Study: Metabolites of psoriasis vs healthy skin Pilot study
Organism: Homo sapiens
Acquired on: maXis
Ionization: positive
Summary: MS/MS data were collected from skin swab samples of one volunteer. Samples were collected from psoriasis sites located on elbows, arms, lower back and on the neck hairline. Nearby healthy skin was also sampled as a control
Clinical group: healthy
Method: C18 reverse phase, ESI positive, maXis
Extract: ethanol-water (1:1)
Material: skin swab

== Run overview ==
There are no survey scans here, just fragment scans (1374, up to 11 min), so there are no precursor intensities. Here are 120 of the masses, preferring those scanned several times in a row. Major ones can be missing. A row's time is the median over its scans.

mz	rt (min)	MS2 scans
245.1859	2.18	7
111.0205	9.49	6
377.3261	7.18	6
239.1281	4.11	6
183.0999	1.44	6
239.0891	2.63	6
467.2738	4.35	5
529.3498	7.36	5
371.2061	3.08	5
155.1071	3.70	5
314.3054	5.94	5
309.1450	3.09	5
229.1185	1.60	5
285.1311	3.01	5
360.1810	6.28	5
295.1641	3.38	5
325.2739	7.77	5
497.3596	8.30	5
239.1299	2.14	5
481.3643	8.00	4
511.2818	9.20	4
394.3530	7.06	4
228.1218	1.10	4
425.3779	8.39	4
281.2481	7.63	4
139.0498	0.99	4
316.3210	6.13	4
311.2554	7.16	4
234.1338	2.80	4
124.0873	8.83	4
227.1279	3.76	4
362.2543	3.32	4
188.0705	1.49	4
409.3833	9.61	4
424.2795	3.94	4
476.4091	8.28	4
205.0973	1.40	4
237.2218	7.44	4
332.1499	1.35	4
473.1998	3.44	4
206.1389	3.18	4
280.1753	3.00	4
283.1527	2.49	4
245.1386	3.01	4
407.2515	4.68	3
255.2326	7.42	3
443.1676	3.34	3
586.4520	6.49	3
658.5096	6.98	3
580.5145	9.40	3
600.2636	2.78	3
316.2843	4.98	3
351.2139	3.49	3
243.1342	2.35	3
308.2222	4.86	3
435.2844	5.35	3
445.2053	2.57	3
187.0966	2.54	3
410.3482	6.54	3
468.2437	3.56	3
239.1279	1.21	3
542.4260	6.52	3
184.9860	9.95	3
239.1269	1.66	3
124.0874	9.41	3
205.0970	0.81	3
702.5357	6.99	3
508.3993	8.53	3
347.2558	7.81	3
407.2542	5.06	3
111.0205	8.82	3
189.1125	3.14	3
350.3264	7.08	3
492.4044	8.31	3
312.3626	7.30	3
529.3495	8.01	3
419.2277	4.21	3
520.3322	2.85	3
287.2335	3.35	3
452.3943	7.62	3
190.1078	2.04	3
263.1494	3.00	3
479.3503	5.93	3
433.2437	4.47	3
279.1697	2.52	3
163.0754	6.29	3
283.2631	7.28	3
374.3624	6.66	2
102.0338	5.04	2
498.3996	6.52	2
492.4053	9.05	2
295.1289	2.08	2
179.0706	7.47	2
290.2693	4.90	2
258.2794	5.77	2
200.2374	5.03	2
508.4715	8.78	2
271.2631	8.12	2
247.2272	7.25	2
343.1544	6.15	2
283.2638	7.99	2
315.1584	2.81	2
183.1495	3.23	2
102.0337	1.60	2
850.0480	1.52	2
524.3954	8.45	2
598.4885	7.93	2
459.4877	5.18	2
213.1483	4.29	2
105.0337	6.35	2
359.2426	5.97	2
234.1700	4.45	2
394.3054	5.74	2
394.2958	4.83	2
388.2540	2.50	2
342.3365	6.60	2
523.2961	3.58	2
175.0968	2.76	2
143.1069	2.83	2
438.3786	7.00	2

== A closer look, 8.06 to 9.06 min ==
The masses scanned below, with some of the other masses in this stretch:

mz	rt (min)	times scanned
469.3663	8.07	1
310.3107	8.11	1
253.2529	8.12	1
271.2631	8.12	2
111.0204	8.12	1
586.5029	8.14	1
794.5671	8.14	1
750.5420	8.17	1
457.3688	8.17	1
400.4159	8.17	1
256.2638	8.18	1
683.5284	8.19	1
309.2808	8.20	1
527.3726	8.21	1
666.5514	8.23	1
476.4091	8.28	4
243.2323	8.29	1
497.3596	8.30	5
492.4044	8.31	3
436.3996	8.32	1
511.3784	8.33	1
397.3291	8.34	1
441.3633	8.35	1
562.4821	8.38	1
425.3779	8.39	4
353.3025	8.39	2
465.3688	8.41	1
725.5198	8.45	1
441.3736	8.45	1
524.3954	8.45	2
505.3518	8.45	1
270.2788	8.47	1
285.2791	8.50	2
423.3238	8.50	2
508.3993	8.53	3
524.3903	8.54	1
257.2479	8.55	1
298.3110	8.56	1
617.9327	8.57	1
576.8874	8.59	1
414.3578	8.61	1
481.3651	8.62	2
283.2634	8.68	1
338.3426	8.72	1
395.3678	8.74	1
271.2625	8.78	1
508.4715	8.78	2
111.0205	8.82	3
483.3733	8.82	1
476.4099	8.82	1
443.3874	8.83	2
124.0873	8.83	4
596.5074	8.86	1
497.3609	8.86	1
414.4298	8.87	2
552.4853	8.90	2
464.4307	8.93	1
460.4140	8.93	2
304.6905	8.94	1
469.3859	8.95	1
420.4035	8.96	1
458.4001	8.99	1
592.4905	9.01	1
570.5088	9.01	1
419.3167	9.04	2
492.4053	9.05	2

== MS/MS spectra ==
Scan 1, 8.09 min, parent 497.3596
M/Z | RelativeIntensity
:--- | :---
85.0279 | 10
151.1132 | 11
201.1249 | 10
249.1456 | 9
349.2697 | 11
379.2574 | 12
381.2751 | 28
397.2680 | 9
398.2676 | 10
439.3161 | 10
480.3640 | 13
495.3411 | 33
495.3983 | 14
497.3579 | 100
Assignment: Ion formula probably C30H50NaO4+. This ion alone may not settle the call.

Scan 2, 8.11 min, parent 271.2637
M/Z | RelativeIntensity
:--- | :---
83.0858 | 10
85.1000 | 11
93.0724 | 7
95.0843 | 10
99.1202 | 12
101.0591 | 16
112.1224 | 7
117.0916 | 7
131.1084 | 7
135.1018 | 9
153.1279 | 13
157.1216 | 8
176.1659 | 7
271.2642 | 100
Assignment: Ion formula probably C17H35O2+.

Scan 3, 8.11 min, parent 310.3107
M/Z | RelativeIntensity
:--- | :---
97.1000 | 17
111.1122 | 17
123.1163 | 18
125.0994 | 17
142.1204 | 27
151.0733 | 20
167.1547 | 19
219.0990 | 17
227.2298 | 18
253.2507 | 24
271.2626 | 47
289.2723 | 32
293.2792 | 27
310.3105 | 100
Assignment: Ion formula probably C20H40NO+. Some main peaks are unassigned, so the spectrum may be mixed.

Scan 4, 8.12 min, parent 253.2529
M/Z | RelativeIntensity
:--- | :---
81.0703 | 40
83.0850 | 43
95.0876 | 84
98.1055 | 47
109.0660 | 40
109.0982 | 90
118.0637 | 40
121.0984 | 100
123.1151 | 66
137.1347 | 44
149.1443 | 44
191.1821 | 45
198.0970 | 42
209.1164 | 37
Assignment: Ion formula probably C17H33O+. This ion alone may not settle the call. Some main peaks are unassigned, so the spectrum may be mixed.

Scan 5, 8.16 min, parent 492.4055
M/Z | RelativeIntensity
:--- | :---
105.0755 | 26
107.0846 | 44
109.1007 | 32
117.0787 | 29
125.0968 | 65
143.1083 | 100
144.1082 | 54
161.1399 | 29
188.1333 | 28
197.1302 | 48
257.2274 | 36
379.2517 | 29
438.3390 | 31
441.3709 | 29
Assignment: Ion formula probably C30H54NO4+. Some main peaks are unassigned, so the spectrum may be mixed.

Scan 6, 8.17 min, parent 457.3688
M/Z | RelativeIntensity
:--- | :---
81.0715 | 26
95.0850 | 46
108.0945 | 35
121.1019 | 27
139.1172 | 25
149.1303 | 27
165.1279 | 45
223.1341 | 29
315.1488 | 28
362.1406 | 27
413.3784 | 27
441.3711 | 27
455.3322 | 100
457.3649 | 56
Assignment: Ion formula probably C30H49O3+. Some main peaks are unassigned, so the spectrum may be mixed.

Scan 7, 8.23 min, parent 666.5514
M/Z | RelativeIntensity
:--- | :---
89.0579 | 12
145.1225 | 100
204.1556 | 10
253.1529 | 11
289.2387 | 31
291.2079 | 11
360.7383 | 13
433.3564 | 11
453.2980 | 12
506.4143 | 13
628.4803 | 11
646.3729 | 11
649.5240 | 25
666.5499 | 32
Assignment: Ion formula probably C36H76NO9+.
Assigned peaks:
  145.1225 C8H17O2+
  289.2387 C19H31NO+•
  649.5240 C36H73O9+ loss of NH3
  666.5499 precursor

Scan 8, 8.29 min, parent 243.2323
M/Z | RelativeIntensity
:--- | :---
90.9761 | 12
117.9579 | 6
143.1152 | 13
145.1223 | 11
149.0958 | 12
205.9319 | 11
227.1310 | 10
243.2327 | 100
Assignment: Ion formula probably C15H31O2+.

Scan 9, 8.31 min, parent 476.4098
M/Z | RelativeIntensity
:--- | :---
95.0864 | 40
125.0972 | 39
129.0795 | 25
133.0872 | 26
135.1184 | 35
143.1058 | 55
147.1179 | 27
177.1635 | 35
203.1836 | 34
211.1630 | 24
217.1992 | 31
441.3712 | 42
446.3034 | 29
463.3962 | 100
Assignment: Ion formula probably C30H54NO3+. Some main peaks are unassigned, so the spectrum may be mixed.

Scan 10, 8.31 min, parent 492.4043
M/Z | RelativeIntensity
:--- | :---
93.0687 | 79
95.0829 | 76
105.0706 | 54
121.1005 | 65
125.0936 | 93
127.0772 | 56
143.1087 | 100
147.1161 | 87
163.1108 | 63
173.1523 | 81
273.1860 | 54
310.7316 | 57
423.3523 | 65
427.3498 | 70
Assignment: Ion formula probably C30H54NO4+.

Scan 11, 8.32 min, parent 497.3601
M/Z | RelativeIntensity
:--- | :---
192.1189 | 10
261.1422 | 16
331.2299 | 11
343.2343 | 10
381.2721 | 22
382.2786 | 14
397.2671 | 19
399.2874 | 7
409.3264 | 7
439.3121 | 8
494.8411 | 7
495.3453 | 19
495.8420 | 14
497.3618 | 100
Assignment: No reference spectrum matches. No formula scored well.

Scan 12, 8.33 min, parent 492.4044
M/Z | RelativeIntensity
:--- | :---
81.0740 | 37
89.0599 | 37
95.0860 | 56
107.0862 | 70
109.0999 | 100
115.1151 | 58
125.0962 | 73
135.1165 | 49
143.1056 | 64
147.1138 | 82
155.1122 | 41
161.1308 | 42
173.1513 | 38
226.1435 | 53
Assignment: Ion formula probably C30H54NO4+.

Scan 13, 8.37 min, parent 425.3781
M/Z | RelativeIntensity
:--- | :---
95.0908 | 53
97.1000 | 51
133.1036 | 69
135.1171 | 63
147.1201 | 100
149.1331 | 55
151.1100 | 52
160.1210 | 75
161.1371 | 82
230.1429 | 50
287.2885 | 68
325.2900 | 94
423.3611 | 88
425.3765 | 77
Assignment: Ion formula probably C30H49O+. Some main peaks are unassigned, so the spectrum may be mixed.

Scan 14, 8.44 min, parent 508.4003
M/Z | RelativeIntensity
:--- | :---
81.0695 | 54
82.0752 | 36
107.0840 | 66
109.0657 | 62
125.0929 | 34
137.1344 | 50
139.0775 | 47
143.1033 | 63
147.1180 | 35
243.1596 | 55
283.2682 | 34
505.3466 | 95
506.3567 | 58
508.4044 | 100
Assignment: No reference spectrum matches. No formula scored well. Low-mass fragments fit 81.0695 C6H9+.

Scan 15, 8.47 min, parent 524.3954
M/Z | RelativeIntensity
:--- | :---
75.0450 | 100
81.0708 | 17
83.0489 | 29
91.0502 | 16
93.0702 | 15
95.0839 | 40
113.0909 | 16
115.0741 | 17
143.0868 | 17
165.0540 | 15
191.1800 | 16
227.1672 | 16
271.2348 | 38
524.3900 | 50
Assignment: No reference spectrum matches. No formula scored well. Low-mass fragments fit 93.0702 C7H9+, 83.0489 C5H7O+.

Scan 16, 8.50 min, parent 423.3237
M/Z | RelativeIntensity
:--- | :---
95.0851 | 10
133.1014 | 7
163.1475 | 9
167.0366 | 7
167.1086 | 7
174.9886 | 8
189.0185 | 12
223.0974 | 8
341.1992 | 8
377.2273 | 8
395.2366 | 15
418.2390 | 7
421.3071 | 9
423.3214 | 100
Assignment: Ion formula probably C27H44NaO2+. This ion alone may not settle the call.

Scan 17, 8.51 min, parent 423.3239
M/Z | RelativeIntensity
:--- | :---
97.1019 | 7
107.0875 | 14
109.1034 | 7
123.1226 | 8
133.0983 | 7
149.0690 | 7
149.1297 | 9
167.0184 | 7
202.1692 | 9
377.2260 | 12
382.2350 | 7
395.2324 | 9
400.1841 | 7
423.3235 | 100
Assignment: Ion formula probably C27H44NaO2+. This ion alone may not settle the call.

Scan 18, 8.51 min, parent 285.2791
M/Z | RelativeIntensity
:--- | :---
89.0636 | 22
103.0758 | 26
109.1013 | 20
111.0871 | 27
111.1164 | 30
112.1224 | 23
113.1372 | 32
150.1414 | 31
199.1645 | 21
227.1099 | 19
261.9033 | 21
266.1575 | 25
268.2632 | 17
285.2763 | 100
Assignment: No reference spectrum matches. No formula scored well. Low-mass fragments fit 111.1164 C8H15+, 103.0758 C5H11O2+.

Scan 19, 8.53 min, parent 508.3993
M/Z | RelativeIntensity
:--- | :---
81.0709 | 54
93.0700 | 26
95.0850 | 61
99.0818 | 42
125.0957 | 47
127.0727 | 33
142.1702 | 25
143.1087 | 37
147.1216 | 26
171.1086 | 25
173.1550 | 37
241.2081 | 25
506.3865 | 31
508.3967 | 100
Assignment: Ion formula probably C30H54NO5+.

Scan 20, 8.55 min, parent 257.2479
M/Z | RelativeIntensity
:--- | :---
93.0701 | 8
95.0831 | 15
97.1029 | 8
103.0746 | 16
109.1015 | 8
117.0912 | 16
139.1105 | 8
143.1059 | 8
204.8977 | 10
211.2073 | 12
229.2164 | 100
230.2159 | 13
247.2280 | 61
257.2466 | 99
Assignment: [M+H]+ of C16H32O2; a weak lead is Ethyl myristate, CCCCCCCCCCCCCC(=O)OCC or something close to it. Class: Fatty Acyls.
Assigned peaks:
  93.0701 C7H9+
  103.0746 C5H11O2+
  109.1015 C8H13+
  117.0912 C6H13O2+
  143.1059 C8H15O2+
  229.2164 C14H29O2+ loss of C2H4
  257.2466 precursor

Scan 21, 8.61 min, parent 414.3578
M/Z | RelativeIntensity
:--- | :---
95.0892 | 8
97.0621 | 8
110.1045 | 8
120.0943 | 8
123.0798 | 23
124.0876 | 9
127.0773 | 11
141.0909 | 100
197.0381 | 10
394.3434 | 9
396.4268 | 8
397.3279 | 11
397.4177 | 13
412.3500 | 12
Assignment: Composition C24H48NO4+; not identified further. Class: Fatty Acyls.
Assigned peaks:
  123.0798 C8H11O+
  141.0909 C8H13O2+

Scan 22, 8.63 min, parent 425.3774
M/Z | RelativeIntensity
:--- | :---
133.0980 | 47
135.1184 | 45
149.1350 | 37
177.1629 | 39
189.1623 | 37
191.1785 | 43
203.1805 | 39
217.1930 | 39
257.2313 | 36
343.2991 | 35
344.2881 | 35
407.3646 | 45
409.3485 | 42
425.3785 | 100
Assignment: Composition C30H49O+; not identified further. Some main peaks are unassigned, so the spectrum may be mixed.

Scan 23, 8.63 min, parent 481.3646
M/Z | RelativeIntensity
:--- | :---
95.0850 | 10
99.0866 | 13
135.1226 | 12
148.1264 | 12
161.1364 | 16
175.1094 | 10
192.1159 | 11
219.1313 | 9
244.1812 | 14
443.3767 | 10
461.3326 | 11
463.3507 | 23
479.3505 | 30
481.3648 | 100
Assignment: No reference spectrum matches. No formula scored well. Low-mass fragments fit 95.0850 C7H11+.

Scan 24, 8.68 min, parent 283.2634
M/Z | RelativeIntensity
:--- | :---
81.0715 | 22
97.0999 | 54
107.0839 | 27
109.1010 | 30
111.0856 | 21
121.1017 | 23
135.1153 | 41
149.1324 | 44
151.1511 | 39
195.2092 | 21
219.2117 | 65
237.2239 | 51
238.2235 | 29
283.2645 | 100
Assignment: Composition C18H35O2+; not identified further. Some main peaks are unassigned, so the spectrum may be mixed.

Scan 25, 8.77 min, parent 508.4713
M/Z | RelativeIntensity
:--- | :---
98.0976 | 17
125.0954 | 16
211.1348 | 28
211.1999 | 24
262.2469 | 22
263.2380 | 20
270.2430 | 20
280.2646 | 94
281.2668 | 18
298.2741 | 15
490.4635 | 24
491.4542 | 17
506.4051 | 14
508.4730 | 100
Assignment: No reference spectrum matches. Tentative formulas, best first: C32H62NO3+ 0.67. Top candidate: [M+H]+ of C32H61NO3. Assuming C32H62NO3+: peaks explained: 490.4635 C32H60NO2+, 298.2741 C18H36NO2+, 280.2646 C18H34NO+, 270.2430 C16H32NO2+, 263.2380 C18H31O+, 125.0954 C8H13O+.

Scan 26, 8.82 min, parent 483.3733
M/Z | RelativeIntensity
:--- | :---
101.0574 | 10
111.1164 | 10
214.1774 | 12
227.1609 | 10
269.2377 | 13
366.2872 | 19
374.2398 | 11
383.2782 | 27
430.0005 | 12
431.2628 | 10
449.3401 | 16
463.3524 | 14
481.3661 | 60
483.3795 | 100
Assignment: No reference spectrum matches. No formula scored well. Low-mass fragments fit 111.1164 C8H15+.

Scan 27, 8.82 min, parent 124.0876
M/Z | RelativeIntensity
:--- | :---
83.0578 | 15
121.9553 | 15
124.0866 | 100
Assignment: Ion formula probably C6H10N3+. A better scan would help confirm this.

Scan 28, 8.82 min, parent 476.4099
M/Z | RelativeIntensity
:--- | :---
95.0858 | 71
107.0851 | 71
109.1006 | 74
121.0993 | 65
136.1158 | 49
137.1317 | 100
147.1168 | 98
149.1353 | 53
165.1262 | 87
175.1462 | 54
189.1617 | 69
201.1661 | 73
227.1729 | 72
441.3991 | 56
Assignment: Ion formula probably C30H54NO3+. Some main peaks are unassigned, so the spectrum may be mixed.

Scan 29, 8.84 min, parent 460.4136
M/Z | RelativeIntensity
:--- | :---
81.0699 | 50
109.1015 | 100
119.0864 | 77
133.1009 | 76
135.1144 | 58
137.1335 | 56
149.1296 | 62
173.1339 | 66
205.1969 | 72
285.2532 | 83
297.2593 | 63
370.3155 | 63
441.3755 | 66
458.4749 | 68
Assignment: Ion formula probably C30H54NO2+. A better scan would help confirm this. Some main peaks are unassigned, so the spectrum may be mixed.

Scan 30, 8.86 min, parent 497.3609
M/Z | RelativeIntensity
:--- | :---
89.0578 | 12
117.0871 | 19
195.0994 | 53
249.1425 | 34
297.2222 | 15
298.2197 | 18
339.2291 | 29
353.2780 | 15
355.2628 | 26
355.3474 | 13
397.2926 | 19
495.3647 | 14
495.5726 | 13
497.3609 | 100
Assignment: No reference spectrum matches. No formula scored well.

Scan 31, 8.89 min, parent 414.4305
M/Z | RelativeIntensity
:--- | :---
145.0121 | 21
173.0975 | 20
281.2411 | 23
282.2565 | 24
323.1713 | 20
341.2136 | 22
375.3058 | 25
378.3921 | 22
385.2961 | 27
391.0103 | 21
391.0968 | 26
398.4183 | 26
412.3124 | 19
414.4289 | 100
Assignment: Ion formula probably C26H56NO2+. A better scan would help confirm this. Some main peaks are unassigned, so the spectrum may be mixed.

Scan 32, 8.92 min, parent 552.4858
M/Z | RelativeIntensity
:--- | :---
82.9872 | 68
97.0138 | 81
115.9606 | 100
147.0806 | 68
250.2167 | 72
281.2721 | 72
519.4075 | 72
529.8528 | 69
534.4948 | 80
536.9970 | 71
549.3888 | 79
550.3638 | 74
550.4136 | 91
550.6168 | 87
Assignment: Ion formula probably C30H66NO7+. A better scan would help confirm this. Some main peaks are unassigned, so the spectrum may be mixed.

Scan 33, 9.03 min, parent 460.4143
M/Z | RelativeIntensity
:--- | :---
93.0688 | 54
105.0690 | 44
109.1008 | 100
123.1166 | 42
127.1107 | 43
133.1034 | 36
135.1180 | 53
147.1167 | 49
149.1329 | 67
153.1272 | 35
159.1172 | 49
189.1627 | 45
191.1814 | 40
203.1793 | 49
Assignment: Composition C30H54NO2+; not identified further.

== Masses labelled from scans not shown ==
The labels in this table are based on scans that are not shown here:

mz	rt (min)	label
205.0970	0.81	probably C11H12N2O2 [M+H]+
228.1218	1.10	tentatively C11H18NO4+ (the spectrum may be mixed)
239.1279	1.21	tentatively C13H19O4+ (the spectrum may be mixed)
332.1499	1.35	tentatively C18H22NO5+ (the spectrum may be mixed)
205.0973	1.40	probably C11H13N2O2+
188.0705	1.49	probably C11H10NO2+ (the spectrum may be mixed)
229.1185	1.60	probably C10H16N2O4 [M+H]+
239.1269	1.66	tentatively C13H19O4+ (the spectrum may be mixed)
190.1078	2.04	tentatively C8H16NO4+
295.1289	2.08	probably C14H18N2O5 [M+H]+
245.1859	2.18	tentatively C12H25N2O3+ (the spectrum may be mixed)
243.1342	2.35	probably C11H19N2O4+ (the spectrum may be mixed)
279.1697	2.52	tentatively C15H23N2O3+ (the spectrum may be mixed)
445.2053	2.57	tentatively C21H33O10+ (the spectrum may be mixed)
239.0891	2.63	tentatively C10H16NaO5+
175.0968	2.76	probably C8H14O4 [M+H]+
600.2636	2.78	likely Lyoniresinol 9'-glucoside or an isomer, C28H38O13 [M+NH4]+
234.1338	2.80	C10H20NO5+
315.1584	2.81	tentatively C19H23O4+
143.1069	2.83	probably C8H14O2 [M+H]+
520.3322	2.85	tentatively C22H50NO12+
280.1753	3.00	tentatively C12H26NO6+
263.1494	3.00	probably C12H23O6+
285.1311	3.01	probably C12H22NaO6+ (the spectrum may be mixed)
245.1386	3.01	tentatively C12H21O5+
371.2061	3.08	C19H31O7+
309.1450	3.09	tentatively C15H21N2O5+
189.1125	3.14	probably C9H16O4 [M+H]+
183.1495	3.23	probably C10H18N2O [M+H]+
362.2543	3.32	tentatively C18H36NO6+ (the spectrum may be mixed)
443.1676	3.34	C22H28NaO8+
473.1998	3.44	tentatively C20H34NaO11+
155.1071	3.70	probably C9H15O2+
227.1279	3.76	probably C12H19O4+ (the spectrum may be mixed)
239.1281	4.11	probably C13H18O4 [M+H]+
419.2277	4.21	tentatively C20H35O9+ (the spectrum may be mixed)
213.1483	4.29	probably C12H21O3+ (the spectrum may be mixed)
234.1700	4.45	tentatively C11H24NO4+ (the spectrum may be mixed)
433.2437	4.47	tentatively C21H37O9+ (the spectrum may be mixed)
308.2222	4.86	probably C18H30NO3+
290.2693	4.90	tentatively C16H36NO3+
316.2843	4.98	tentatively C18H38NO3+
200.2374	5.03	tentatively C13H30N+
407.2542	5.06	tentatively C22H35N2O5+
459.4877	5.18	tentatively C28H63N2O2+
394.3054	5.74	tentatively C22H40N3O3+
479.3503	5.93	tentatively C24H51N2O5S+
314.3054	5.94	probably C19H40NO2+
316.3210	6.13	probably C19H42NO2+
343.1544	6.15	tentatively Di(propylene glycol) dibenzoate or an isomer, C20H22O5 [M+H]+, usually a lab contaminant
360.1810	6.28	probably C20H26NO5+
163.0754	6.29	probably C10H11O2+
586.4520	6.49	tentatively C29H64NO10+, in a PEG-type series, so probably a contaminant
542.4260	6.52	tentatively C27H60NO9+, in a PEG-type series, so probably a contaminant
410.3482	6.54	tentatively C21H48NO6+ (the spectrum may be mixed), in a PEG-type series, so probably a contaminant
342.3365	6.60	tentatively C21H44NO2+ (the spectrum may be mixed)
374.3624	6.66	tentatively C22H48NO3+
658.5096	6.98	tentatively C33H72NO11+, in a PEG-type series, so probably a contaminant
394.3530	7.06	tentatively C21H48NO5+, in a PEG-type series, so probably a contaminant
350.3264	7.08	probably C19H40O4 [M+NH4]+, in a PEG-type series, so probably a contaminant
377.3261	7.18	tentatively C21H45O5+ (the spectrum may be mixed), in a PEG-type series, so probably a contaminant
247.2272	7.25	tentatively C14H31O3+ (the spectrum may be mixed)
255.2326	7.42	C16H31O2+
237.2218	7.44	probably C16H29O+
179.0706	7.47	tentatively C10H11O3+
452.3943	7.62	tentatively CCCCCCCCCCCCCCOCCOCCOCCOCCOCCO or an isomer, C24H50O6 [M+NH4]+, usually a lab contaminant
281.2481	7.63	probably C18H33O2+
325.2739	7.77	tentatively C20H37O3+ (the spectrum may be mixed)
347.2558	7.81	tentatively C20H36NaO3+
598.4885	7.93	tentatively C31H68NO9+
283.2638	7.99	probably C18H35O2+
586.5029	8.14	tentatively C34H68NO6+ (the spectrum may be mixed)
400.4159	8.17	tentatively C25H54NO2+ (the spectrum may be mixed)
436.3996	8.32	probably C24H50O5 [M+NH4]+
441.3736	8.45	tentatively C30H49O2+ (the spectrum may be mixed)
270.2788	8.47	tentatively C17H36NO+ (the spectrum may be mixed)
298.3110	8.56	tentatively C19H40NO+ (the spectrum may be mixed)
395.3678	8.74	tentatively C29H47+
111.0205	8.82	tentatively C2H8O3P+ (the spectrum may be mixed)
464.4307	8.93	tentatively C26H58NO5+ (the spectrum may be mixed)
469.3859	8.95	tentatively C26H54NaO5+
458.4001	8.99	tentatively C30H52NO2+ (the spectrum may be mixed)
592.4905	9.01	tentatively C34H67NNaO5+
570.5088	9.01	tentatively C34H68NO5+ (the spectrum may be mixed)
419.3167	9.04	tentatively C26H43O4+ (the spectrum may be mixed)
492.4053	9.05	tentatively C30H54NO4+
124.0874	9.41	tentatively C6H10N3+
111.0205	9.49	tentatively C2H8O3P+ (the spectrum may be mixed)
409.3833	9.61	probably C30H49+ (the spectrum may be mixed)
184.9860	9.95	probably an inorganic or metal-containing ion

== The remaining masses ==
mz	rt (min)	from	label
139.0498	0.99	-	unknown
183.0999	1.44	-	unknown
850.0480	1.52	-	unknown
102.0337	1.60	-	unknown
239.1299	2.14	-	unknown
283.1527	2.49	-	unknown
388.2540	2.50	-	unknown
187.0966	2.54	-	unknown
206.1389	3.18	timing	probably [M+NH4]+ of the molecule that gives 189.1125 (C9H16O4)
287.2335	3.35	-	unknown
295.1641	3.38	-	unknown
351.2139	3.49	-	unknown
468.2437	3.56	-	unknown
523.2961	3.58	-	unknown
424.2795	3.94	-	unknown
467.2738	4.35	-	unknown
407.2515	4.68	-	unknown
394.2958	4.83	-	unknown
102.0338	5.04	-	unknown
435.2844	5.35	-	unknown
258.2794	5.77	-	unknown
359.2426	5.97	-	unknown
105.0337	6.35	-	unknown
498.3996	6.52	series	likely an ethoxylated polymer, in a series 44.026 Da apart in neutral mass
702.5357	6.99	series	likely an ethoxylated polymer, in a series 44.026 Da apart in neutral mass
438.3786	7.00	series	likely an ethoxylated polymer, in a series 44.026 Da apart in neutral mass
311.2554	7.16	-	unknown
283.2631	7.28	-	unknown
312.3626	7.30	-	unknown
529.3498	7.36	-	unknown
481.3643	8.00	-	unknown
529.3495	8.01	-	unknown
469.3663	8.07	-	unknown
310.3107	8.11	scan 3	tentatively C20H40NO+ (the spectrum may be mixed)
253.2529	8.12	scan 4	tentatively C17H33O+ (the spectrum may be mixed)
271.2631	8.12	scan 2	tentatively C17H35O2+
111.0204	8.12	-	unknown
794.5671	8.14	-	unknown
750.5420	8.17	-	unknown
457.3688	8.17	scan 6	tentatively C30H49O3+ (the spectrum may be mixed)
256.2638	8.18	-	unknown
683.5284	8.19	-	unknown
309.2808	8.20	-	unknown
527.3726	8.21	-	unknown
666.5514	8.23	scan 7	tentatively C36H76NO9+
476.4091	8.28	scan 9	tentatively C30H54NO3+ (the spectrum may be mixed)
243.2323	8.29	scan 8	tentatively C15H31O2+
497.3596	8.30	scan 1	tentatively C30H50NaO4+
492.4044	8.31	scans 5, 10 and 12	tentatively C30H54NO4+ (the spectrum may be mixed)
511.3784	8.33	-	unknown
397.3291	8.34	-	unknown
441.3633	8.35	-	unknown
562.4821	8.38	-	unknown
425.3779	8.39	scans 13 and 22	tentatively C30H49O+ (the spectrum may be mixed)
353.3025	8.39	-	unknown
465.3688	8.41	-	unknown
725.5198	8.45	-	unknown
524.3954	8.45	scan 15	unknown
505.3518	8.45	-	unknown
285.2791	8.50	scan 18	unknown
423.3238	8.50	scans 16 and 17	tentatively C27H44NaO2+
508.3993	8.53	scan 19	tentatively C30H54NO5+
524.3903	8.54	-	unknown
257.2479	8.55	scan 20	tentatively Ethyl myristate or an isomer, C16H32O2 [M+H]+
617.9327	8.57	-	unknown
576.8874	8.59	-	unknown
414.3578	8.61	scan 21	C24H48NO4+
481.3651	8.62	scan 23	unknown
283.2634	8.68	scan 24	probably C18H35O2+ (the spectrum may be mixed)
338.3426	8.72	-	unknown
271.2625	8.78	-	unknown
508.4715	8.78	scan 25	unknown
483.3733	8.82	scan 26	unknown
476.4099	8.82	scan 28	tentatively C30H54NO3+ (the spectrum may be mixed)
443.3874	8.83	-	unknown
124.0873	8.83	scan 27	tentatively C6H10N3+
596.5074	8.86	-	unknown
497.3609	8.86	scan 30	unknown
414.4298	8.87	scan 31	tentatively C26H56NO2+ (the spectrum may be mixed)
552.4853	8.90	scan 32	tentatively C30H66NO7+ (the spectrum may be mixed)
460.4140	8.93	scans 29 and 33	tentatively C30H54NO2+ (the spectrum may be mixed)
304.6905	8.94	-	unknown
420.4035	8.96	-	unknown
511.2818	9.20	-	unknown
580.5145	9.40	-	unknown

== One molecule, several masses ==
- At 3.14 min, 2 masses probably come from one molecule, C9H16O4: 189.1125 [M+H]+ and 206.1389 [M+NH4]+.